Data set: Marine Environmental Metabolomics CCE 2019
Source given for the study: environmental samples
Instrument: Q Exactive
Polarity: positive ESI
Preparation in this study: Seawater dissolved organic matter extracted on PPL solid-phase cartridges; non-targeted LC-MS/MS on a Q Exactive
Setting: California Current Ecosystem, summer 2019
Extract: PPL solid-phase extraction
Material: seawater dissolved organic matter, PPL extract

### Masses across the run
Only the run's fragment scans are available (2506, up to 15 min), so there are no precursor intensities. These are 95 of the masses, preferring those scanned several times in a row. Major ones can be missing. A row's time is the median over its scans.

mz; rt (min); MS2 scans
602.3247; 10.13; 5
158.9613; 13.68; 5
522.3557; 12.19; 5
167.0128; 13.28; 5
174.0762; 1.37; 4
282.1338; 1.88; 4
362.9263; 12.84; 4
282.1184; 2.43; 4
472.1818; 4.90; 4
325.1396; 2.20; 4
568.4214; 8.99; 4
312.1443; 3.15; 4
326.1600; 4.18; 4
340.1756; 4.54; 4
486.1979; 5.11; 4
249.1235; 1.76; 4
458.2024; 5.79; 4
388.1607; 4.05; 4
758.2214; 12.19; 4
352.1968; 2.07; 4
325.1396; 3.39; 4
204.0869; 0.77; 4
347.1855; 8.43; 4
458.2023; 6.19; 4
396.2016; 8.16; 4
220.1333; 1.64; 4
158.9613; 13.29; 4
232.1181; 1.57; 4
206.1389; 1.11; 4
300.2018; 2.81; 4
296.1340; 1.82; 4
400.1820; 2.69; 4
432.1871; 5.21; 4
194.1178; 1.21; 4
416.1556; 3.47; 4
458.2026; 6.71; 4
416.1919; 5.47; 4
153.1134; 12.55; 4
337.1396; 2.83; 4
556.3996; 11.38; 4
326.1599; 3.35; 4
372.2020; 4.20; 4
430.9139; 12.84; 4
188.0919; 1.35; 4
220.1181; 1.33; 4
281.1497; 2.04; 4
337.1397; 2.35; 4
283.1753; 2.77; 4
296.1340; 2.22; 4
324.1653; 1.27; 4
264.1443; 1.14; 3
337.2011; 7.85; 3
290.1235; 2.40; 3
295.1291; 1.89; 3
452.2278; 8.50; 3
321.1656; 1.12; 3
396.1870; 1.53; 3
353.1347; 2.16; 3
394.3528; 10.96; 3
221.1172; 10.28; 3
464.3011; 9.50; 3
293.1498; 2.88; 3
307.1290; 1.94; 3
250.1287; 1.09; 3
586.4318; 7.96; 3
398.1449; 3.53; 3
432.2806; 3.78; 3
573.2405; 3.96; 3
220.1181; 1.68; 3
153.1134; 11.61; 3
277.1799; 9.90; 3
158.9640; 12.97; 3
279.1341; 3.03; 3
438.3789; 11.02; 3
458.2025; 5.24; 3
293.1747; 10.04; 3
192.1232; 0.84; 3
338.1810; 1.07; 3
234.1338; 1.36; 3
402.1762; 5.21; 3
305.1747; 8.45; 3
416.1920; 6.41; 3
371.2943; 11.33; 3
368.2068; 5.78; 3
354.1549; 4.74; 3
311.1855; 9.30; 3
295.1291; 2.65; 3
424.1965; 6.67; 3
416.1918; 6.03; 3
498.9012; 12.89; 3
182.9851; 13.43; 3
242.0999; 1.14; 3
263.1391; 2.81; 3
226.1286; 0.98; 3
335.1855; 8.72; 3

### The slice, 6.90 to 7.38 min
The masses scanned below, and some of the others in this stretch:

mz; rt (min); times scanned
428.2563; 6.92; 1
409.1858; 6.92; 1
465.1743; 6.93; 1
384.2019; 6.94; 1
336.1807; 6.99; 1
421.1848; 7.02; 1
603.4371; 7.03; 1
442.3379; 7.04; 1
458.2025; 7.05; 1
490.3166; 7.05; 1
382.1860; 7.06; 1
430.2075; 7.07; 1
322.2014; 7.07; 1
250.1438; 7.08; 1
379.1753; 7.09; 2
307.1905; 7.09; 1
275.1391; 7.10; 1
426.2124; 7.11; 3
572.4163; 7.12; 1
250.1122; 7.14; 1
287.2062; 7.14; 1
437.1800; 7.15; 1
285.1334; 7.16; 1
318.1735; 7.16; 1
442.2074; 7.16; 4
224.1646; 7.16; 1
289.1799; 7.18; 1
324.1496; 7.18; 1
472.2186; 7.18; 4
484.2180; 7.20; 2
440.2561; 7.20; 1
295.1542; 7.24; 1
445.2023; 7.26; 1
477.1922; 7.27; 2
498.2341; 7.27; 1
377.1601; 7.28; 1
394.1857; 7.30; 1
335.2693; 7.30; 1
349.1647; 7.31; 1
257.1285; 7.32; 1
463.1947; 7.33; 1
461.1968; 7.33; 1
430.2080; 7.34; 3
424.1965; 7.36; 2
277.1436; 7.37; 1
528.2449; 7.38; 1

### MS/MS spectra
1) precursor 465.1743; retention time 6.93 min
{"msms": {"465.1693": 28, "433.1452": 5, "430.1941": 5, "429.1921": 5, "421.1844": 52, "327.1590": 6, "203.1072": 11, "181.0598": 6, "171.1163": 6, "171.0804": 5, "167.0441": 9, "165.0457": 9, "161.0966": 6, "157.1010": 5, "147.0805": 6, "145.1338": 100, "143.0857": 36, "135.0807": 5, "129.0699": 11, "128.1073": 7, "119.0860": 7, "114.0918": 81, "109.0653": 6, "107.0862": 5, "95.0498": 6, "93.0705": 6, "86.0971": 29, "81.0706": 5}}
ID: Low-mass fragments fit 147.0805 C10H11O+, 145.1338 C7H17N2O+, 143.0857 C11H11+, 129.0699 C10H9+, 128.1073 C7H14NO+, 119.0860 C9H11+, 114.0918 C6H12NO+, 109.0653 C7H9O+, 107.0862 C8H11+, 95.0498 C6H7O+, 93.0705 C7H9+, 86.0971 C5H12N+. Often a marker: 86.0971 (leucine or isoleucine immonium); isomers are possible. No confident formula. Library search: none.

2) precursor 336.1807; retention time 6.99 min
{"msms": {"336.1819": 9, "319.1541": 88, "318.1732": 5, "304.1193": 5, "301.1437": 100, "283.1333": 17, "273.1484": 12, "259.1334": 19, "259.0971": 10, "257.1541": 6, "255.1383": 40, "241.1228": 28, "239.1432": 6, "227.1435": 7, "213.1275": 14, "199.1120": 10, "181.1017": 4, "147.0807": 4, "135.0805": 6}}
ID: The ion is C18H26NO5+. (p = 1.00).
Peaks: 336.1819 precursor | 319.1541 C18H23O5+ | 301.1437 C18H21O4+ | 283.1333 C18H19O3+ | 259.1334 C16H19O3+ | 259.0971 C15H15O4+ | 257.1541 C17H21O2+ | 255.1383 C17H19O2+ | 241.1228 C16H17O2+ | 239.1432 C17H19O+ | 227.1435 C16H19O+ | 213.1275 C15H17O+ | 199.1120 C14H15O+ | 181.1017 C14H13+ | 147.0807 C10H11O+ | 135.0805 C9H11O+

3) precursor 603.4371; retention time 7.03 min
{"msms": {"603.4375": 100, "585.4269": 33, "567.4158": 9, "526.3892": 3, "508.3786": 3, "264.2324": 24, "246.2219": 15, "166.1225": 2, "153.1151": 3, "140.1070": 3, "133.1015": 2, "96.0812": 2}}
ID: The ion is C35H59N2O6+. (p = 0.98).
Peaks: 603.4375 precursor | 585.4269 C35H57N2O5+ | 508.3786 C30H52O6+• | 264.2324 C17H30NO+ | 246.2219 C17H28N+ | 166.1225 C10H16NO+ | 140.1070 C8H14NO+ | 96.0812 C6H10N+

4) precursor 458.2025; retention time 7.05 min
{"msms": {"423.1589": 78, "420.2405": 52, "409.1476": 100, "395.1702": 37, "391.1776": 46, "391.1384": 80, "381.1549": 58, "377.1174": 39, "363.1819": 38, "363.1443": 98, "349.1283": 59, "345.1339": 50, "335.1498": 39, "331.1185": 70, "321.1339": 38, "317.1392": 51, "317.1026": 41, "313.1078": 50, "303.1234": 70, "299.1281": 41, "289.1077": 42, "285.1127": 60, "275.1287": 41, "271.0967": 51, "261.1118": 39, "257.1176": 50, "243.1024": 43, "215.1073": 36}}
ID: C21H32NO10+; most likely C21H28O10 as [M+NH4]+. No structure assigned. (p = 0.95).
Peaks: 395.1702 C20H27O8+ | 381.1549 C19H25O8+ | 363.1819 C20H27O6+ | 363.1443 C19H23O7+ | 345.1339 C19H21O6+ | 335.1498 C18H23O6+ | 331.1185 C18H19O6+ | 321.1339 C17H21O6+ | 317.1392 C18H21O5+ | 313.1078 C18H17O5+ | 299.1281 C18H19O4+ | 275.1287 C16H19O4+ | 243.1024 C15H15O3+ | 215.1073 C14H15O2+

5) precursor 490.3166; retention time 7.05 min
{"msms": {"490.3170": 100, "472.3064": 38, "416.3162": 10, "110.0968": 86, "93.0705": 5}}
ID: The ion is C28H44NO6+. (p = 1.00).
Peaks: 490.3170 precursor | 472.3064 C28H42NO5+ | 416.3162 C26H42NO3+ | 110.0968 C7H12N+ | 93.0705 C7H9+

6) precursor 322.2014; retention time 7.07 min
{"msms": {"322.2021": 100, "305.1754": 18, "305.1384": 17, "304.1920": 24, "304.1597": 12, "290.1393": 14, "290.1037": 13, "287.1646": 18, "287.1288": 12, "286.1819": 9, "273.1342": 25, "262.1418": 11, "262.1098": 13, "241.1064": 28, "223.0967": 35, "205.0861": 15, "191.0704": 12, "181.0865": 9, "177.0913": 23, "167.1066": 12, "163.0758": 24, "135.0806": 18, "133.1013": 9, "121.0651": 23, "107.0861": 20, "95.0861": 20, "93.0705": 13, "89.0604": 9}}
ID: The ion is C18H28NO4+. (p = 0.99).
Peaks: 322.2021 precursor | 305.1754 C18H25O4+ | 304.1920 C18H26NO3+ | 287.1646 C18H23O3+ | 286.1819 C18H24NO2+ | 223.0967 C12H15O4+ | 205.0861 C12H13O3+ | 191.0704 C11H11O3+ | 181.0865 C10H13O3+ | 177.0913 C11H13O2+ | 167.1066 C10H15O2+ | 163.0758 C10H11O2+ | 135.0806 C9H11O+ | 121.0651 C8H9O+ | 107.0861 C8H11+ | 95.0861 C7H11+ | 93.0705 C7H9+

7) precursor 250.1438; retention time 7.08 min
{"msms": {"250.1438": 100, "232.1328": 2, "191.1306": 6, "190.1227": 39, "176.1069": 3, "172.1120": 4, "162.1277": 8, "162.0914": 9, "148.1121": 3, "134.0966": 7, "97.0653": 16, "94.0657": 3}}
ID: The ion is C14H20NO3+. (p = 1.00).
Peaks: 250.1438 precursor | 191.1306 C12H17NO+• | 190.1227 C12H16NO+ | 176.1069 C11H14NO+ | 172.1120 C12H14N+ | 162.1277 C11H16N+ | 162.0914 C10H12NO+ | 148.1121 C10H14N+ | 134.0966 C9H12N+ | 97.0653 C6H9O+ | 94.0657 C6H8N+

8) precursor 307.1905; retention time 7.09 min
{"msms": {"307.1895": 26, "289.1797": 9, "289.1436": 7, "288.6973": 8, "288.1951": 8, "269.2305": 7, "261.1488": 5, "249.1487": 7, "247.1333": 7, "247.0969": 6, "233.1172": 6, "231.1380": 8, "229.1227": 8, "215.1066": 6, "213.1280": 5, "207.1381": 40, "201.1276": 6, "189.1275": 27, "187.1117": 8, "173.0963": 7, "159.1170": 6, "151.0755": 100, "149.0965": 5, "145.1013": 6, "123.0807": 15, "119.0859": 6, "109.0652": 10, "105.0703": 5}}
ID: The ion is C18H27O4+. (p = 1.00).
Peaks: 307.1895 precursor | 261.1488 C16H21O3+ | 249.1487 C15H21O3+ | 247.1333 C15H19O3+ | 233.1172 C14H17O3+ | 231.1380 C15H19O2+ | 229.1227 C15H17O2+ | 213.1280 C15H17O+ | 207.1381 C13H19O2+ | 201.1276 C14H17O+ | 189.1275 C13H17O+ | 187.1117 C13H15O+ | 173.0963 C12H13O+ | 159.1170 C12H15+ | 151.0755 C9H11O2+ | 149.0965 C10H13O+ | 123.0807 C8H11O+ | 119.0859 C9H11+ | 109.0652 C7H9O+ | 105.0703 C8H9+

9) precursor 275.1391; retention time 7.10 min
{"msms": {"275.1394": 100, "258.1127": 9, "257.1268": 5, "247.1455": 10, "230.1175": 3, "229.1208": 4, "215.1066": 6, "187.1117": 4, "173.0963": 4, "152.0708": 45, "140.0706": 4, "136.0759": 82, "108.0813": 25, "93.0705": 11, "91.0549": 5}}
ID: C15H19N2O3+; most likely C15H18N2O3 as [M+H]+. No structure assigned. (p = 0.87).
Peaks: 275.1394 precursor | 258.1127 C15H16NO3+ | 247.1455 C14H19N2O2+ | 230.1175 C14H16NO2+ | 215.1066 C14H15O2+ | 187.1117 C13H15O+ | 173.0963 C12H13O+ | 152.0708 C8H10NO2+ | 140.0706 C7H10NO2+ | 136.0759 C8H10NO+ | 108.0813 C7H10N+ | 93.0705 C7H9+ | 91.0549 C7H7+

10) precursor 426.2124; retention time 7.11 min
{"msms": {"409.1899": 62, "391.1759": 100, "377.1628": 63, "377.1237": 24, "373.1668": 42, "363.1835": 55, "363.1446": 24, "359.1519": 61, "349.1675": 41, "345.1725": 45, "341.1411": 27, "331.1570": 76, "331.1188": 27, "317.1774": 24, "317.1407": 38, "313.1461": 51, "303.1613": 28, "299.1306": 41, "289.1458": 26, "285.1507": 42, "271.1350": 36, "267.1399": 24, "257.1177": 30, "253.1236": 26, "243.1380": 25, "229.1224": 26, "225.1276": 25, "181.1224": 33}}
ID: The ion is C21H32NO8+. This scan alone may not settle the call.

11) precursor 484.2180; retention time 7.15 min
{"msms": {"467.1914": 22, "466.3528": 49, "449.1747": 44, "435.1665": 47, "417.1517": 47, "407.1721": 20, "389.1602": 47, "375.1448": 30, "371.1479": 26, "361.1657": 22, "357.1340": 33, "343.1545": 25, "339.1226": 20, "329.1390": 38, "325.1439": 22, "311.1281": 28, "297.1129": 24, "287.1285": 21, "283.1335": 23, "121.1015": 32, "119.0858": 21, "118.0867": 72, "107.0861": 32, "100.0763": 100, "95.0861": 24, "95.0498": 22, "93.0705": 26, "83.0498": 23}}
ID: The ion is C23H34NO10+. (p = 0.99).
Peaks: 467.1914 C23H31O10+ | 435.1665 C22H27O9+ | 407.1721 C21H27O8+ | 389.1602 C21H25O7+ | 375.1448 C20H23O7+ | 361.1657 C20H25O6+ | 357.1340 C20H21O6+ | 343.1545 C20H23O5+ | 325.1439 C20H21O4+ | 287.1285 C17H19O4+ | 121.1015 C9H13+ | 119.0858 C9H11+ | 107.0861 C8H11+ | 95.0861 C7H11+ | 95.0498 C6H7O+ | 93.0705 C7H9+ | 83.0498 C5H7O+

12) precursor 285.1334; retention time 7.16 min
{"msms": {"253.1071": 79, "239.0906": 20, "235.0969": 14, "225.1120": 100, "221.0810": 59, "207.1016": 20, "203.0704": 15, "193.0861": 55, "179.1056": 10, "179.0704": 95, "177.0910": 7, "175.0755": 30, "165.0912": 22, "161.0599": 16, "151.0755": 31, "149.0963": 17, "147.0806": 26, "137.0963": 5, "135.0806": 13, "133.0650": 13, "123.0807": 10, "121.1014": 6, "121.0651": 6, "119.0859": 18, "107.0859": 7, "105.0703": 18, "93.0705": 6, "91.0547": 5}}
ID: C14H21O6+; most likely C14H20O6 as [M+H]+. No structure assigned. (p = 0.99).
Peaks: 253.1071 C13H17O5+ | 235.0969 C13H15O4+ | 225.1120 C12H17O4+ | 221.0810 C12H13O4+ | 207.1016 C12H15O3+ | 203.0704 C12H11O3+ | 193.0861 C11H13O3+ | 179.0704 C10H11O3+ | 177.0910 C11H13O2+ | 175.0755 C11H11O2+ | 165.0912 C10H13O2+ | 151.0755 C9H11O2+ | 149.0963 C10H13O+ | 147.0806 C10H11O+ | 137.0963 C9H13O+ | 135.0806 C9H11O+ | 133.0650 C9H9O+ | 123.0807 C8H11O+ | 121.1014 C9H13+ | 121.0651 C8H9O+ | 119.0859 C9H11+ | 107.0859 C8H11+ | 105.0703 C8H9+ | 93.0705 C7H9+ | 91.0547 C7H7+

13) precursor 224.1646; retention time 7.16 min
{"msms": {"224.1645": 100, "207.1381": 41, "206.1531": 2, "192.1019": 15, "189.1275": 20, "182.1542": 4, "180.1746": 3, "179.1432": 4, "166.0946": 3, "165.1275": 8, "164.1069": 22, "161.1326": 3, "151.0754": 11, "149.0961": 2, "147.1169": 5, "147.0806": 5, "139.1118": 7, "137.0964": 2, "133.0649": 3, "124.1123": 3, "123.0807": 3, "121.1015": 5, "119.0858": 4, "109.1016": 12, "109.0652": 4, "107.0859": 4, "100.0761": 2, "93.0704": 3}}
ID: The ion is C13H22NO2+. (p = 1.00).
Peaks: 224.1645 precursor | 207.1381 C13H19O2+ | 189.1275 C13H17O+ | 182.1542 C11H20NO+ | 180.1746 C12H22N+ | 179.1432 C12H19O+ | 165.1275 C11H17O+ | 164.1069 C10H14NO+ | 161.1326 C12H17+ | 151.0754 C9H11O2+ | 149.0961 C10H13O+ | 147.1169 C11H15+ | 147.0806 C10H11O+ | 139.1118 C9H15O+ | 137.0964 C9H13O+ | 123.0807 C8H11O+ | 121.1015 C9H13+ | 119.0858 C9H11+ | 109.1016 C8H13+ | 109.0652 C7H9O+ | 107.0859 C8H11+ | 93.0704 C7H9+

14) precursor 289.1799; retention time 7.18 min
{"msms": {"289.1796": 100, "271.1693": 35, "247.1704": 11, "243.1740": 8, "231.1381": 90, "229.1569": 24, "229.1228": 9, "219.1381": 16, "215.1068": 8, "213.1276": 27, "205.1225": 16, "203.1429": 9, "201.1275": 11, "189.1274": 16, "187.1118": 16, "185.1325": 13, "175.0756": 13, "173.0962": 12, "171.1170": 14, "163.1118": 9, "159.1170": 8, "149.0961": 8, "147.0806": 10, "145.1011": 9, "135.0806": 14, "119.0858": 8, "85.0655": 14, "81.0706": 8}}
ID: The ion is C18H25O3+. (p = 1.00).
Peaks: 289.1796 precursor | 271.1693 C18H23O2+ | 247.1704 C16H23O2+ | 231.1381 C15H19O2+ | 229.1228 C15H17O2+ | 219.1381 C14H19O2+ | 215.1068 C14H15O2+ | 213.1276 C15H17O+ | 205.1225 C13H17O2+ | 203.1429 C14H19O+ | 201.1275 C14H17O+ | 189.1274 C13H17O+ | 187.1118 C13H15O+ | 185.1325 C14H17+ | 175.0756 C11H11O2+ | 173.0962 C12H13O+ | 171.1170 C13H15+ | 163.1118 C11H15O+ | 159.1170 C12H15+ | 149.0961 C10H13O+ | 147.0806 C10H11O+ | 135.0806 C9H11O+ | 119.0858 C9H11+ | 85.0655 C5H9O+ | 81.0706 C6H9+

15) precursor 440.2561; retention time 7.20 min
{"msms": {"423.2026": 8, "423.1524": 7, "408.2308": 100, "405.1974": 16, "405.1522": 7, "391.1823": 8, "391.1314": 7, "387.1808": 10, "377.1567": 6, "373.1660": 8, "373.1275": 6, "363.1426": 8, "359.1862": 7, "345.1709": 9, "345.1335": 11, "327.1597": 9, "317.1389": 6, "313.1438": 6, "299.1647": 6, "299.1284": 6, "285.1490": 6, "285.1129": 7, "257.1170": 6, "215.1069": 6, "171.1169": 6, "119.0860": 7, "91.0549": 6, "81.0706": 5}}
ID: Losses from the precursor: CH4O to 408.2308. Low-mass fragments fit 171.1169 C13H15+, 119.0860 C9H11+, 91.0549 C7H7+, 81.0706 C6H9+. Ranked ion formulas (unconfirmed): C23H39NO5P+, score 0.26. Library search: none.

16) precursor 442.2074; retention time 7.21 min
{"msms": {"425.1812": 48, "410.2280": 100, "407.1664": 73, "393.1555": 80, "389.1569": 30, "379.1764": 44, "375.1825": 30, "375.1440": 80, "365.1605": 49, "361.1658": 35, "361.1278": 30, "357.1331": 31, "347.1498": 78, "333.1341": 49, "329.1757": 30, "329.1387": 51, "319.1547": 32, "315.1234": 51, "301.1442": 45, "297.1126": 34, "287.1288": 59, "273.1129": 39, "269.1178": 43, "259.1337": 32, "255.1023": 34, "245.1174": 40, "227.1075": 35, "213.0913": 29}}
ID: C21H32NO9+; most likely C21H28O9 as [M+NH4]+. No structure assigned. (p = 0.96).
Peaks: 425.1812 C21H29O9+ | 393.1555 C20H25O8+ | 379.1764 C20H27O7+ | 375.1440 C20H23O7+ | 365.1605 C19H25O7+ | 361.1658 C20H25O6+ | 347.1498 C19H23O6+ | 333.1341 C18H21O6+ | 329.1757 C20H25O4+ | 329.1387 C19H21O5+ | 319.1547 C18H23O5+ | 315.1234 C18H19O5+ | 301.1442 C18H21O4+ | 297.1126 C18H17O4+ | 259.1337 C16H19O3+ | 245.1174 C15H17O3+ | 227.1075 C15H15O2+ | 213.0913 C14H13O2+

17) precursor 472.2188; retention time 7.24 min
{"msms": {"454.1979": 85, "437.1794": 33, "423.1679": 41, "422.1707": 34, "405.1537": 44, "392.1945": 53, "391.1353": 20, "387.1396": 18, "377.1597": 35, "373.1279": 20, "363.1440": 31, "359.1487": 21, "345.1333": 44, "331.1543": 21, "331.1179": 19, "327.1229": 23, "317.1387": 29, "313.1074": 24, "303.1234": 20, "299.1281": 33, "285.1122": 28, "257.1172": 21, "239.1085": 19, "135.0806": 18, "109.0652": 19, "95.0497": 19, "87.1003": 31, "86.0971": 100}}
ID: The ion is C22H34NO10+. This scan alone may not settle the call.

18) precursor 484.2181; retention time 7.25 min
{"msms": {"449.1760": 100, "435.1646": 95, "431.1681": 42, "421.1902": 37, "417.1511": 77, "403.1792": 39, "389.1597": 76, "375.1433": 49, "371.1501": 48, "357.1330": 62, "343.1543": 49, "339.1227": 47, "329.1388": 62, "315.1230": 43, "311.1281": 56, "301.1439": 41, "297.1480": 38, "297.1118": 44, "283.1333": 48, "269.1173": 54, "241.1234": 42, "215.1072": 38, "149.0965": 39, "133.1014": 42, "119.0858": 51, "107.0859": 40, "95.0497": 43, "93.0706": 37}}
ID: C23H34NO10+; most likely C23H30O10 as [M+NH4]+. No structure assigned.

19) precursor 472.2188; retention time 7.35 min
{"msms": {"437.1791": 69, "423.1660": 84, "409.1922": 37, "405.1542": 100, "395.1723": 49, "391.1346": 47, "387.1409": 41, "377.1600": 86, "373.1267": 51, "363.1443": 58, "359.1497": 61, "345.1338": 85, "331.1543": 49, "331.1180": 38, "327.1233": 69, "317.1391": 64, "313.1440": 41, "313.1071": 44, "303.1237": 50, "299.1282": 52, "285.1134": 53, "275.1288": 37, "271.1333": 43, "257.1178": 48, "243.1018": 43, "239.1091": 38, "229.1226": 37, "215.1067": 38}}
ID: C22H34NO10+; most likely C22H30O10 as [M+NH4]+. No structure assigned. (p = 0.94).
Peaks: 423.1660 C21H27O9+ | 395.1723 C20H27O8+ | 377.1600 C20H25O7+ | 363.1443 C19H23O7+ | 359.1497 C20H23O6+ | 345.1338 C19H21O6+ | 331.1543 C19H23O5+ | 327.1233 C19H19O5+ | 313.1440 C19H21O4+ | 275.1288 C16H19O4+ | 257.1178 C16H17O3+ | 243.1018 C15H15O3+ | 229.1226 C15H17O2+ | 215.1067 C14H15O2+

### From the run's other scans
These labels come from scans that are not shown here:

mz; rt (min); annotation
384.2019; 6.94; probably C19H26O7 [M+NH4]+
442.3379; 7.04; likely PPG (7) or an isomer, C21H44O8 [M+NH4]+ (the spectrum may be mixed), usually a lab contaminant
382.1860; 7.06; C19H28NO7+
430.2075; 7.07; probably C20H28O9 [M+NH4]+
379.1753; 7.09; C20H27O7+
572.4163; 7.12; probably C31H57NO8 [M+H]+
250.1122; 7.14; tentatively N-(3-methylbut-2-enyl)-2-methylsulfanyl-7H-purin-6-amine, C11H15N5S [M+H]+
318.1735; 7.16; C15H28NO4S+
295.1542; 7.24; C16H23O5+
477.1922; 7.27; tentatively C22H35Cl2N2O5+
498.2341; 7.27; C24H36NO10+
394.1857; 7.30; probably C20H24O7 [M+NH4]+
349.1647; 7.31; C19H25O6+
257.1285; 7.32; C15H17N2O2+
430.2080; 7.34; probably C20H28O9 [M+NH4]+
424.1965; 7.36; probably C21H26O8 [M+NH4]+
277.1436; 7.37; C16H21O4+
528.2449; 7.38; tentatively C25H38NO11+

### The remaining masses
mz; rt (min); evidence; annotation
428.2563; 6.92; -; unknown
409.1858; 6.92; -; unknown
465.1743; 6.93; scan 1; unknown
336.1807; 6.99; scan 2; C18H26NO5+
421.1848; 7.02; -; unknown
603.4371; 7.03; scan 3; C35H59N2O6+
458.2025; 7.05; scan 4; probably C21H28O10 [M+NH4]+
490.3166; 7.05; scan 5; C28H44NO6+
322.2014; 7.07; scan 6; C18H28NO4+
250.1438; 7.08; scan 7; C14H20NO3+
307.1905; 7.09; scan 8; C18H27O4+
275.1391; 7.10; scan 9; probably C15H18N2O3 [M+H]+
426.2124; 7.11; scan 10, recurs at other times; probably C21H32NO8+ (perhaps background, or a peak's tail)
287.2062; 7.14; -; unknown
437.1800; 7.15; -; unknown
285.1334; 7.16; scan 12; probably C14H20O6 [M+H]+
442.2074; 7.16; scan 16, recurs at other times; probably C21H28O9 [M+NH4]+ (perhaps background, or a peak's tail)
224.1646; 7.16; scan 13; C13H22NO2+
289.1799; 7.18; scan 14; C18H25O3+
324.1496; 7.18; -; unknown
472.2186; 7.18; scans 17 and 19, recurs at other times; probably C22H30O10 [M+NH4]+ (perhaps background, or a peak's tail)
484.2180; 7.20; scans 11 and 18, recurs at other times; probably C23H30O10 [M+NH4]+ (perhaps background, or a peak's tail)
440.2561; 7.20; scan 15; unknown
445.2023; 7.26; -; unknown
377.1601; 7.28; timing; probably [M+H]+ of the molecule that gives 394.1857 (C20H24O7)
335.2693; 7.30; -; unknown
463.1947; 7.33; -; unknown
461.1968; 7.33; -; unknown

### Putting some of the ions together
- At 7.30 min, 2 masses probably come from one molecule, C20H24O7: 394.1857 [M+NH4]+ and 377.1601 [M+H]+.